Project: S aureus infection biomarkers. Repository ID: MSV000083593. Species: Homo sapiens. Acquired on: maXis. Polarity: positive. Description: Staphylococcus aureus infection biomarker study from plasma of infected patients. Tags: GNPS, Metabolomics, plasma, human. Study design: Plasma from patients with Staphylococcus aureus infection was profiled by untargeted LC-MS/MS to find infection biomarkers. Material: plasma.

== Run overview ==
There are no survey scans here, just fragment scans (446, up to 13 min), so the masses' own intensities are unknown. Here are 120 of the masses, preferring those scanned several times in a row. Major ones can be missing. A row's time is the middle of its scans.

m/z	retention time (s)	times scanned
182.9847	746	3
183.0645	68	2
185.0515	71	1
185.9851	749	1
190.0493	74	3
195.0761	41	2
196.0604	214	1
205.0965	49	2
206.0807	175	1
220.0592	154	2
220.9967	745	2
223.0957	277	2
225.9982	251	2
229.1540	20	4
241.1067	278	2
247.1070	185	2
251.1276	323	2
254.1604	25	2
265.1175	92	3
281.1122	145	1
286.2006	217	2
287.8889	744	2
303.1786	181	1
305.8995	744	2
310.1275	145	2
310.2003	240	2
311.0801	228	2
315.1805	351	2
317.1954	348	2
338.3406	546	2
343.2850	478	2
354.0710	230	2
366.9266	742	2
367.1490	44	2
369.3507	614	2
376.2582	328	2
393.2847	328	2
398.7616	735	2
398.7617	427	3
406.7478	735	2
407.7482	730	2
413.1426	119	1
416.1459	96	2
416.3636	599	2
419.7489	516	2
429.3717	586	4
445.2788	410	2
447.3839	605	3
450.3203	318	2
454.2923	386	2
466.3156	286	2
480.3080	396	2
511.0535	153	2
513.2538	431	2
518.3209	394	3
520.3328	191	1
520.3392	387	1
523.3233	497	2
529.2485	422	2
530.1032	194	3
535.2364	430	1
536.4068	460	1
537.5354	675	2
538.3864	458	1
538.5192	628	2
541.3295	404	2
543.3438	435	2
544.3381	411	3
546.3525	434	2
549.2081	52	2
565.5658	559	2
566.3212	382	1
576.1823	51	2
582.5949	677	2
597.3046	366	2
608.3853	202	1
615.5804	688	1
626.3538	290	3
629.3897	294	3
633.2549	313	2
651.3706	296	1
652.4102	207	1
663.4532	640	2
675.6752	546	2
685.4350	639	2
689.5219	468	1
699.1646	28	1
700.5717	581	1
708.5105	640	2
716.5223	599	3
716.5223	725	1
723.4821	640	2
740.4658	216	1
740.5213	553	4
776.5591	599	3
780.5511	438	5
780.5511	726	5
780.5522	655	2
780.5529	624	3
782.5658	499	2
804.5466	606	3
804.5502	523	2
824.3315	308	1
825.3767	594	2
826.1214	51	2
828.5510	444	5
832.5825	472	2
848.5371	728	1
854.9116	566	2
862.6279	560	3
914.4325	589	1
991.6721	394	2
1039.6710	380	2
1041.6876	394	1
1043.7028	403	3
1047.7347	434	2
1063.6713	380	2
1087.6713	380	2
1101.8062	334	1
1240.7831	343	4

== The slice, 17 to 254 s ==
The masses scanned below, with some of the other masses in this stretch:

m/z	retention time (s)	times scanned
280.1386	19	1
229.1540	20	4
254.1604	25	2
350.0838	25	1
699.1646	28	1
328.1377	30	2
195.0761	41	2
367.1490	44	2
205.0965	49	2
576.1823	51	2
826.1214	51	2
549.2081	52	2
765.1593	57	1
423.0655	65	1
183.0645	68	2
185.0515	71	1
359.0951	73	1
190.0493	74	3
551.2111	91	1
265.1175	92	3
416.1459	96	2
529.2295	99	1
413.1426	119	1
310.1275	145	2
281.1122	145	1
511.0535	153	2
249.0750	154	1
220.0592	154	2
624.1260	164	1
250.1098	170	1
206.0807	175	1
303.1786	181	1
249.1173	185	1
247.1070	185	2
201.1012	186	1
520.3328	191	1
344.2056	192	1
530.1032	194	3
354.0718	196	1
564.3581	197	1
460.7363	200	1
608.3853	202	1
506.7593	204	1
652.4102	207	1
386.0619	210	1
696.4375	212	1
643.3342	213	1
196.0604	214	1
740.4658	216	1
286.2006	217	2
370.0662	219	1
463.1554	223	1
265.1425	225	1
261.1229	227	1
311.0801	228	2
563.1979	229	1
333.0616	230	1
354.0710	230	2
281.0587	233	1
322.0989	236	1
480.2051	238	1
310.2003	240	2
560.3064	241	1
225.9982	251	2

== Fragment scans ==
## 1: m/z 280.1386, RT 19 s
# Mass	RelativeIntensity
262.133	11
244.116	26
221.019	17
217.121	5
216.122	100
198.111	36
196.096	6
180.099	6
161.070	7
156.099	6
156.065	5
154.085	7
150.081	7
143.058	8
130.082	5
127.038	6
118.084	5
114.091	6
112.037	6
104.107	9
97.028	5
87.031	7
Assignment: Likely formula C11H21NO7 ([M+H]+, ion C11H22NO7+). Likely class: Carboxylic acids and derivatives.
Structure candidates for C11H21NO7 [M+H]+, most likely first:
  CC(C)C(NCC(=O)C(O)C(O)C(O)CO)C(=O)O, p=0.22
  N-(1-Deoxy-1-fructosyl)valine, CC(C)C(NCC1(O)OC(CO)C(O)C1O)C(=O)O, p=0.20
  N-(1-deoxy-fructopyranos-1-yl)-valine betaine, CC(C)C(NCC1(O)OCC(O)C(O)C1O)C(=O)O, p=0.19
  CC(C)C(NC(C=O)C(O)C(O)C(O)CO)C(=O)O, p=0.08
  not listed, p=0.31

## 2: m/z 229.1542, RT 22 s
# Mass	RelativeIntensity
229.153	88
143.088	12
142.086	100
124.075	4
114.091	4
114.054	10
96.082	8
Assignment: Tentatively Tmap, CC(C(=O)N1CCCC1C(=O)[O-])[N+](C)(C)C (C11H21N2O3, [M]+).
Structure candidates, most likely first:
  Tmap, CC(C(=O)N1CCCC1C(=O)[O-])[N+](C)(C)C as [M]+, p=0.69
  C[N+](C)(C)CCC(=O)N1CCCC1C(=O)O as [M]+ (in silico), p=0.03
  not listed, p=0.28

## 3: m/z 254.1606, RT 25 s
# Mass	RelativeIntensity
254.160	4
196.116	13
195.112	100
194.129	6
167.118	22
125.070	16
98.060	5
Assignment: Tentatively Verpacamide A, NC(N)=NCCCC1NC(=O)C2CCCN2C1=O or a related isomer (C11H19N5O2, [M+H]+). Likely class: Carboxylic acids and derivatives.

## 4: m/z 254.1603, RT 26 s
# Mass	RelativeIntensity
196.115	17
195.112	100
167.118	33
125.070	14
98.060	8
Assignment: Tentatively Verpacamide A, NC(N)=NCCCC1NC(=O)C2CCCN2C1=O or a related isomer (C11H19N5O2, [M+H]+). Likely class: Carboxylic acids and derivatives.

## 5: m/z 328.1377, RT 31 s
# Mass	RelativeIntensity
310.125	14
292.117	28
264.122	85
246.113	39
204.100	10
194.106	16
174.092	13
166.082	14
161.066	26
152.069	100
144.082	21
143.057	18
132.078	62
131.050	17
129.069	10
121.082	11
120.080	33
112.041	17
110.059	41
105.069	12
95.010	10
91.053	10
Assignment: Neutral losses: H2O to 310.125, 2 H2O to 292.117, CH2O2 + H2O to 264.122. Likely formula C15H21NO7 ([M+H]+, ion C15H22NO7+).
Structure candidates for C15H21NO7 [M+H]+, most likely first:
  O=CC(NC(Cc1ccccc1)C(=O)O)C(O)C(O)C(O)CO, p=0.10
  not listed, p=0.90

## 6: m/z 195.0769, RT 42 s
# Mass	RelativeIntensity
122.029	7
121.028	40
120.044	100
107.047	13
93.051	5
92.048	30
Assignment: Neutral losses: C2H5NO2 to 120.044. Likely 4-Aminohippuric acid, Nc1ccc(C(=O)NCC(=O)O)cc1 (C9H10N2O3, [M+H]+). Likely class: Benzene and substituted derivatives.
Structure candidates for C9H10N2O3 [M+H]+, most likely first:
  4-Aminohippuric acid, Nc1ccc(C(=O)NCC(=O)O)cc1, p=0.81
  not listed, p=0.19

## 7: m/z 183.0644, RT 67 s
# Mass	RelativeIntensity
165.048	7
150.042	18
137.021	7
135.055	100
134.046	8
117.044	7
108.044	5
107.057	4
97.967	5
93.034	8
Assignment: Low-mass fragments fit 117.044 C7H5N2+, 93.034 C6H5O+.

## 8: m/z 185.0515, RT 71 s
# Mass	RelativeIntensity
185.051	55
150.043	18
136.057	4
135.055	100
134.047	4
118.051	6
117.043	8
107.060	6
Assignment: Likely formula C8H6F2N2O ([M+H]+, ion C8H7F2N2O+).

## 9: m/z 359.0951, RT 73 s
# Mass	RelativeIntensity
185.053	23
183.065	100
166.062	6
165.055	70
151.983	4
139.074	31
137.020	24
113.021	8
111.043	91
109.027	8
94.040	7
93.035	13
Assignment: Likely formula C15H18O10 ([M+H]+, ion C15H19O10+). Likely class: Tannins.

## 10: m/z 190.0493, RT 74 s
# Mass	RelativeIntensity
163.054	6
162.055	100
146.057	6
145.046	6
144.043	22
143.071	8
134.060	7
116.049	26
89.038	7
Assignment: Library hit: Kynurenic acid; C10H7NO3; [M+H]+; O=C(O)c1cc(=O)c2ccccc2[nH]1. Belongs to Organoheterocyclic compounds / Quinolines and derivatives.

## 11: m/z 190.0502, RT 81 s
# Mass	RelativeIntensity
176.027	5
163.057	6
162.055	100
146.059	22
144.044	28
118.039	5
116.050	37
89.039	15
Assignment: Neutral losses: CO to 162.055, CO2 to 146.059, CH2O2 to 144.044, C2H2O3 to 116.050. Likely Kynurenic acid, O=C(O)c1cc(=O)c2ccccc2[nH]1 (C10H7NO3, [M+H]+). Likely class: Quinolines and derivatives.
Structure candidates for C10H7NO3 [M+H]+, most likely first:
  Kynurenic acid, O=C(O)c1cc(=O)c2ccccc2[nH]1, p=0.77
  8-hydroxy-2-quinolinecarboxylic acid, O=C(O)c1ccc2cccc(O)c2n1, p=0.05
  not listed, p=0.18

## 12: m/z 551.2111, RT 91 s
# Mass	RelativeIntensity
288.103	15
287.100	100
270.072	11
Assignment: Composition C26H32N4NaO8+; not identified further. Likely class: Carboxylic acids and derivatives.

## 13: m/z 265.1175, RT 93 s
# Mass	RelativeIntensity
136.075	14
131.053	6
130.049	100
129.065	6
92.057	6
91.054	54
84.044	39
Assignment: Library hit: Phenylacetylglutamine; C13H16N2O4; [M+H]+; C(=O)(O)C(CCC(N)=O)NC(=O)Cc1ccccc1. Class: Organic acids and derivatives > Carboxylic acids and derivatives.

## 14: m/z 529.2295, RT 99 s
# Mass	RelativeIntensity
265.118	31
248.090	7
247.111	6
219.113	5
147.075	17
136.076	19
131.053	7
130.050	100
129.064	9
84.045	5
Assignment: Composition C26H33N4O8+; not identified further. Likely class: Carboxylic acids and derivatives.

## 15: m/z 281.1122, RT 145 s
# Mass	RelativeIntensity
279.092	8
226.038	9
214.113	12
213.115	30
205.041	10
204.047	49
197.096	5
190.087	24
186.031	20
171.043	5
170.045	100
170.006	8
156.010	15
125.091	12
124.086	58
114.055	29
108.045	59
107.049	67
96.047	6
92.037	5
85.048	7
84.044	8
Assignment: Low-mass fragments fit 124.086 C6H10N3+, 114.055 C5H8NO2+, 107.049 C7H7O+, 84.044 C4H6NO+.

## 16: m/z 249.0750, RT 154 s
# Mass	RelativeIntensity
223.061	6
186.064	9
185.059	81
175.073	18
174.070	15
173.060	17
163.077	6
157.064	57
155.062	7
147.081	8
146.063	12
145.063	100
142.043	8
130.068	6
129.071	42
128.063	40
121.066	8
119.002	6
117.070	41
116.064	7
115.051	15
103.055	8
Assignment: Neutral losses: CH2O2 + H2O to 185.059. Likely formula C13H12O5 ([M+H]+, ion C13H13O5+). A better scan would help confirm this.
Structure candidates for C13H12O5 [M+H]+, most likely first:
  O=C1OCC2C1Cc1cc3c(cc1C2O)OCO3, p=0.20
  O=C1OCC2C1COC2c1ccc2c(c1)OCO2, p=0.07
  O=C1OCC2Cc3c(cc4c(c3O)OCO4)CC12, p=0.03
  not listed, p=0.70

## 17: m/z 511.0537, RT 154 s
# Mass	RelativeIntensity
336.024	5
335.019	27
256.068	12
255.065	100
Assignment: Likely formula C21H18O13S ([M+H]+, ion C21H19O13S+).
Structure candidates for C21H18O13S [M+H]+, most likely first:
  Daidzein 7-glucuronide-4'-sulfate, O=C(O)C1OC(Oc2ccc3c(=O)c(-c4ccc(OS(=O)(=O)O)cc4)coc3c2)C(O)C(O)C1O, p=0.23
  Daidzein 4'-glucuronide-7-sulfate, O=C(O)C1OC(Oc2ccc(-c3coc4cc(OS(=O)(=O)O)ccc4c3=O)cc2)C(O)C(O)C1O, p=0.06
  not listed, p=0.71

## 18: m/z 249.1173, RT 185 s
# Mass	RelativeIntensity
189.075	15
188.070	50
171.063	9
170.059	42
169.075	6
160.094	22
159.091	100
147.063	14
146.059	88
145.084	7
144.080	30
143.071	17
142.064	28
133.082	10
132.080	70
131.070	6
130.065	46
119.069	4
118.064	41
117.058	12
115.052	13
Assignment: Low-mass fragments fit 159.091 C10H11N2+, 144.080 C10H10N+, 132.080 C9H10N+, 130.065 C9H8N+, 118.064 C8H8N+. Possible markers: 159.091 (tryptophan immonium), 130.065 (indole methylene).

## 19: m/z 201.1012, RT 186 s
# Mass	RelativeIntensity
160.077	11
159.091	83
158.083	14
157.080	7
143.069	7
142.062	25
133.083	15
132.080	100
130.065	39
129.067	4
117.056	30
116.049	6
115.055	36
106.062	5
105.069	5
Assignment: Neutral losses: C2H2O to 159.091. Low-mass fragments fit 159.091 C10H11N2+, 132.080 C9H10N+, 130.065 C9H8N+, 116.049 C8H6N+. Possible markers: 159.091 (tryptophan immonium), 130.065 (indole methylene). Formula candidates: C12H13N2O+ 0.54. Top candidate: [M+H]+ of C12H12N2O.

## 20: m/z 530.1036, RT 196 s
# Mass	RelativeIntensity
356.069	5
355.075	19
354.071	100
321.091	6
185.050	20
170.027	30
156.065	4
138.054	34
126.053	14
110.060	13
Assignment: Neutral losses: C6H8O6 to 354.071. Low-mass fragments fit 110.060 C6H8NO+.

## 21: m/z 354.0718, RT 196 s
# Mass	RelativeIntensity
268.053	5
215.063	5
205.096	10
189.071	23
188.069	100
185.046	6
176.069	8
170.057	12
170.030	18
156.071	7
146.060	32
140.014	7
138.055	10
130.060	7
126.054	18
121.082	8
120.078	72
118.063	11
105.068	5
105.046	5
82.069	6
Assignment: Ion formula probably C15H14F2N3O3S+. A better scan would help confirm this.

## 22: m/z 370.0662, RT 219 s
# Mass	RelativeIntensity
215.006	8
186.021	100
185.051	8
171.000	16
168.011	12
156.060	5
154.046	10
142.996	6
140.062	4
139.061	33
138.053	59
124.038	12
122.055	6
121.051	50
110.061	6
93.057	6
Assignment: Tentatively COc1c(CS(=O)c2nc3ccc(OC(F)F)cc3[nH]2)[nH]ccc1=O (C15H13F2N3O4S, [M+H]+). Likely class: Benzimidazoles.
Structure candidates for C15H13F2N3O4S [M+H]+, most likely first:
  COc1c(CS(=O)c2nc3ccc(OC(F)F)cc3[nH]2)[nH]ccc1=O, p=0.61
  COc1ccnc(CS(=O)c2nc3ccc(OC(F)F)cc3[nH]2)c1O (in silico), p=0.04
  not listed, p=0.35

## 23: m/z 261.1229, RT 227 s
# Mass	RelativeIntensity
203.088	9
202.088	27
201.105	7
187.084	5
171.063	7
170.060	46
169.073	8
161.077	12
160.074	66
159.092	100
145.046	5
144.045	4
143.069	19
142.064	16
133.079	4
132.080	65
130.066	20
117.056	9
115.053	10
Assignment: Neutral losses: C3H9NO2 to 170.060, C5H7NO3 to 132.080. Tentatively methyl (2S)-2-acetamido-3-(1H-indol-3-yl)propanoate, COC(=O)C(Cc1c[nH]c2ccccc12)NC(C)=O (C14H16N2O3, [M+H]+).
Structure candidates for C14H16N2O3 [M+H]+, most likely first:
  methyl (2S)-2-acetamido-3-(1H-indol-3-yl)propanoate, COC(=O)C(Cc1c[nH]c2ccccc12)NC(C)=O, p=0.50
  N-acetyl-N-[2-(5-hydroxy-1H-indol-3-yl)ethyl]acetamide, CC(=O)N(CCc1c[nH]c2ccc(O)cc12)C(C)=O, p=0.03
  not listed, p=0.47

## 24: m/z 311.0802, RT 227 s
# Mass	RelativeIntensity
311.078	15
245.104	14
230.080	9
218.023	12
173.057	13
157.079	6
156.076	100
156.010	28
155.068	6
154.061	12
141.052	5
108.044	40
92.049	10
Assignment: Likely Sulfadimethoxine, COc1cc(NS(=O)(=O)c2ccc(N)cc2)nc(OC)n1 (C12H14N4O4S, [M+H]+). Likely class: Benzene and substituted derivatives.
Structure candidates for C12H14N4O4S [M+H]+, most likely first:
  Sulfadimethoxine, COc1cc(NS(=O)(=O)c2ccc(N)cc2)nc(OC)n1, p=0.79
  sulphamoprine, COc1cc(OC)nc(NS(=O)(=O)c2ccc(N)cc2)n1, p=0.09
  Sulfadoxine, COc1ncnc(NS(=O)(=O)c2ccc(N)cc2)c1OC, p=0.05
  not listed, p=0.07

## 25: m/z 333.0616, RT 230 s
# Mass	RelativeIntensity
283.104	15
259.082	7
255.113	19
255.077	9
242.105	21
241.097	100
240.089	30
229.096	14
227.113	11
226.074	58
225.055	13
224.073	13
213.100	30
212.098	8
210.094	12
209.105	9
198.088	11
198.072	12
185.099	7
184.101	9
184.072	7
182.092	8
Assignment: Appears at about the same time as scan 24, and the two masses fit one molecule, C12H14N4O4S, as [M+H]+ there and [M+Na]+ here. That would make the ion C12H14N4NaO4S+.

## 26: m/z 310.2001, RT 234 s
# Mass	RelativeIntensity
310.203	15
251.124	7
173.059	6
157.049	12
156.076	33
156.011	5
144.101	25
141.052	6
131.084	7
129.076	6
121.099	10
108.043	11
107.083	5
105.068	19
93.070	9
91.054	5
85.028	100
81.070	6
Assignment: Composition C17H28NO4+; not identified further. A better scan would help confirm this.

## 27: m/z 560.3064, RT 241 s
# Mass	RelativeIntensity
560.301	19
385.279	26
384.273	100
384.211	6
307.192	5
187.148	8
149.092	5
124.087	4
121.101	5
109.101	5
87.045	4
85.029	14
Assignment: Neutral losses: C6H8O6 to 384.273. Low-mass fragments fit 121.101 C9H13+, 85.029 C4H5O2+.

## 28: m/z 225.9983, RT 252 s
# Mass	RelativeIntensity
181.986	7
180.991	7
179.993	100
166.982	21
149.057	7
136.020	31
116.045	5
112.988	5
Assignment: Neutral losses: CH2O2 to 179.993. Ion formula probably C9H8NO2S2+. The call may need more than this one scan.
Structure candidates for C9H7NO2S2 [M+H]+, most likely first:
  2-(1,3-benzothiazol-2-ylsulfanyl)acetic acid, O=C(O)CSc1nc2ccccc2s1, p=0.52
  not listed, p=0.48

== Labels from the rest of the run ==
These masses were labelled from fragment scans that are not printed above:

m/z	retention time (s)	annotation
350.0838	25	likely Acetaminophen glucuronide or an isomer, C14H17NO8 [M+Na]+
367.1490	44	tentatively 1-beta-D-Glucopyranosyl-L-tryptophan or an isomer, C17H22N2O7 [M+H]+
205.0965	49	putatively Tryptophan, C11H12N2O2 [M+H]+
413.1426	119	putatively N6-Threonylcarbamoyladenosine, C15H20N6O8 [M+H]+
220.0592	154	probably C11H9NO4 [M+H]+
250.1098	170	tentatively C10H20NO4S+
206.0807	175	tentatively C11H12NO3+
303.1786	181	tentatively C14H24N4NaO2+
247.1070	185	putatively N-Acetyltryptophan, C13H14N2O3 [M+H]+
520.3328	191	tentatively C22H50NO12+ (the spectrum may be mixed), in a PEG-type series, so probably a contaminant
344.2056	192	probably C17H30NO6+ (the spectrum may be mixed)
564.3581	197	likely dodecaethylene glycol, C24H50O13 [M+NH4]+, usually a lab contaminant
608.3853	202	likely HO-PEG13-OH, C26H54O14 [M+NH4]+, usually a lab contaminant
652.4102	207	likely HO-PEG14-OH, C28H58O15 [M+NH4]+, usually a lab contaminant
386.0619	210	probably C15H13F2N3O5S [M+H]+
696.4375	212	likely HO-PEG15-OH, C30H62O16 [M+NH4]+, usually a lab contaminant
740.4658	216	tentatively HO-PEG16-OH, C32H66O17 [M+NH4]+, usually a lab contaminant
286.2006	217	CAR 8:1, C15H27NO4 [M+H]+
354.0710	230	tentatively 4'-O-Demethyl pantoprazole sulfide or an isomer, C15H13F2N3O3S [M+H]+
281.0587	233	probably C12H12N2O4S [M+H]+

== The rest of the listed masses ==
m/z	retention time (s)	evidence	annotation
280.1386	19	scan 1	probably C11H21NO7 [M+H]+
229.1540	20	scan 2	tentatively Tmap, C11H21N2O3 [M]+
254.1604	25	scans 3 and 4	tentatively Verpacamide A or an isomer, C11H19N5O2 [M+H]+
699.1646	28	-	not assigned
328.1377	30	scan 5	probably C15H21NO7 [M+H]+
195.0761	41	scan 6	likely 4-Aminohippuric acid, C9H10N2O3 [M+H]+
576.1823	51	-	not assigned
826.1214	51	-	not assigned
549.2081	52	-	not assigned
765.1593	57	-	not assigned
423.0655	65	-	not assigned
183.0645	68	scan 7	not assigned
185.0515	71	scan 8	probably C8H6F2N2O [M+H]+
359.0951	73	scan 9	probably C15H18O10 [M+H]+
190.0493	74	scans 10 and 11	putatively Kynurenic acid, C10H7NO3 [M+H]+
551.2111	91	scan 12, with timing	probably [2M+Na]+ of the molecule that gives 265.1175 (putatively Phenylacetylglutamine)
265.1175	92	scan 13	putatively Phenylacetylglutamine, C13H16N2O4 [M+H]+
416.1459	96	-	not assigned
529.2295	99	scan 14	C26H33N4O8+
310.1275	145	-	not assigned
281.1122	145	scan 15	not assigned
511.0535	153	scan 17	probably C21H18O13S [M+H]+
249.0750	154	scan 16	probably C13H12O5 [M+H]+
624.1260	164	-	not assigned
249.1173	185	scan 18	not assigned
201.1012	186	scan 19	not assigned
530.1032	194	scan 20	not assigned
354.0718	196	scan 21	tentatively C15H14F2N3O3S+
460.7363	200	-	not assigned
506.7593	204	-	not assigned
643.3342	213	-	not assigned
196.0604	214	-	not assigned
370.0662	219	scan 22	tentatively COc1c(CS(=O)c2nc3ccc(OC(F)F)cc3[nH]2)[nH]ccc1=O, C15H13F2N3O4S [M+H]+
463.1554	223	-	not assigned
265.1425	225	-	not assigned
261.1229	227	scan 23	tentatively methyl (2S)-2-acetamido-3-(1H-indol-3-yl)propanoate, C14H16N2O3 [M+H]+
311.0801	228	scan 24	likely Sulfadimethoxine, C12H14N4O4S [M+H]+, often an added standard
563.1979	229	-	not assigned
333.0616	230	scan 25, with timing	probably [M+Na]+ of the molecule that gives 311.0801 (likely Sulfadimethoxine), often an added standard
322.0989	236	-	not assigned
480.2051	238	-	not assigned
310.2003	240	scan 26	probably C17H28NO4+
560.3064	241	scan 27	not assigned
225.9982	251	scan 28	tentatively C9H8NO2S2+

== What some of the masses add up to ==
- At 92 s, 2 masses probably come from one molecule, putatively Phenylacetylglutamine (C13H16N2O4): 265.1175 [M+H]+ and 551.2111 [2M+Na]+.
- At 228 s, 2 masses probably come from one molecule, likely Sulfadimethoxine (C12H14N4O4S), often an added standard: 311.0801 [M+H]+ and 333.0616 [M+Na]+.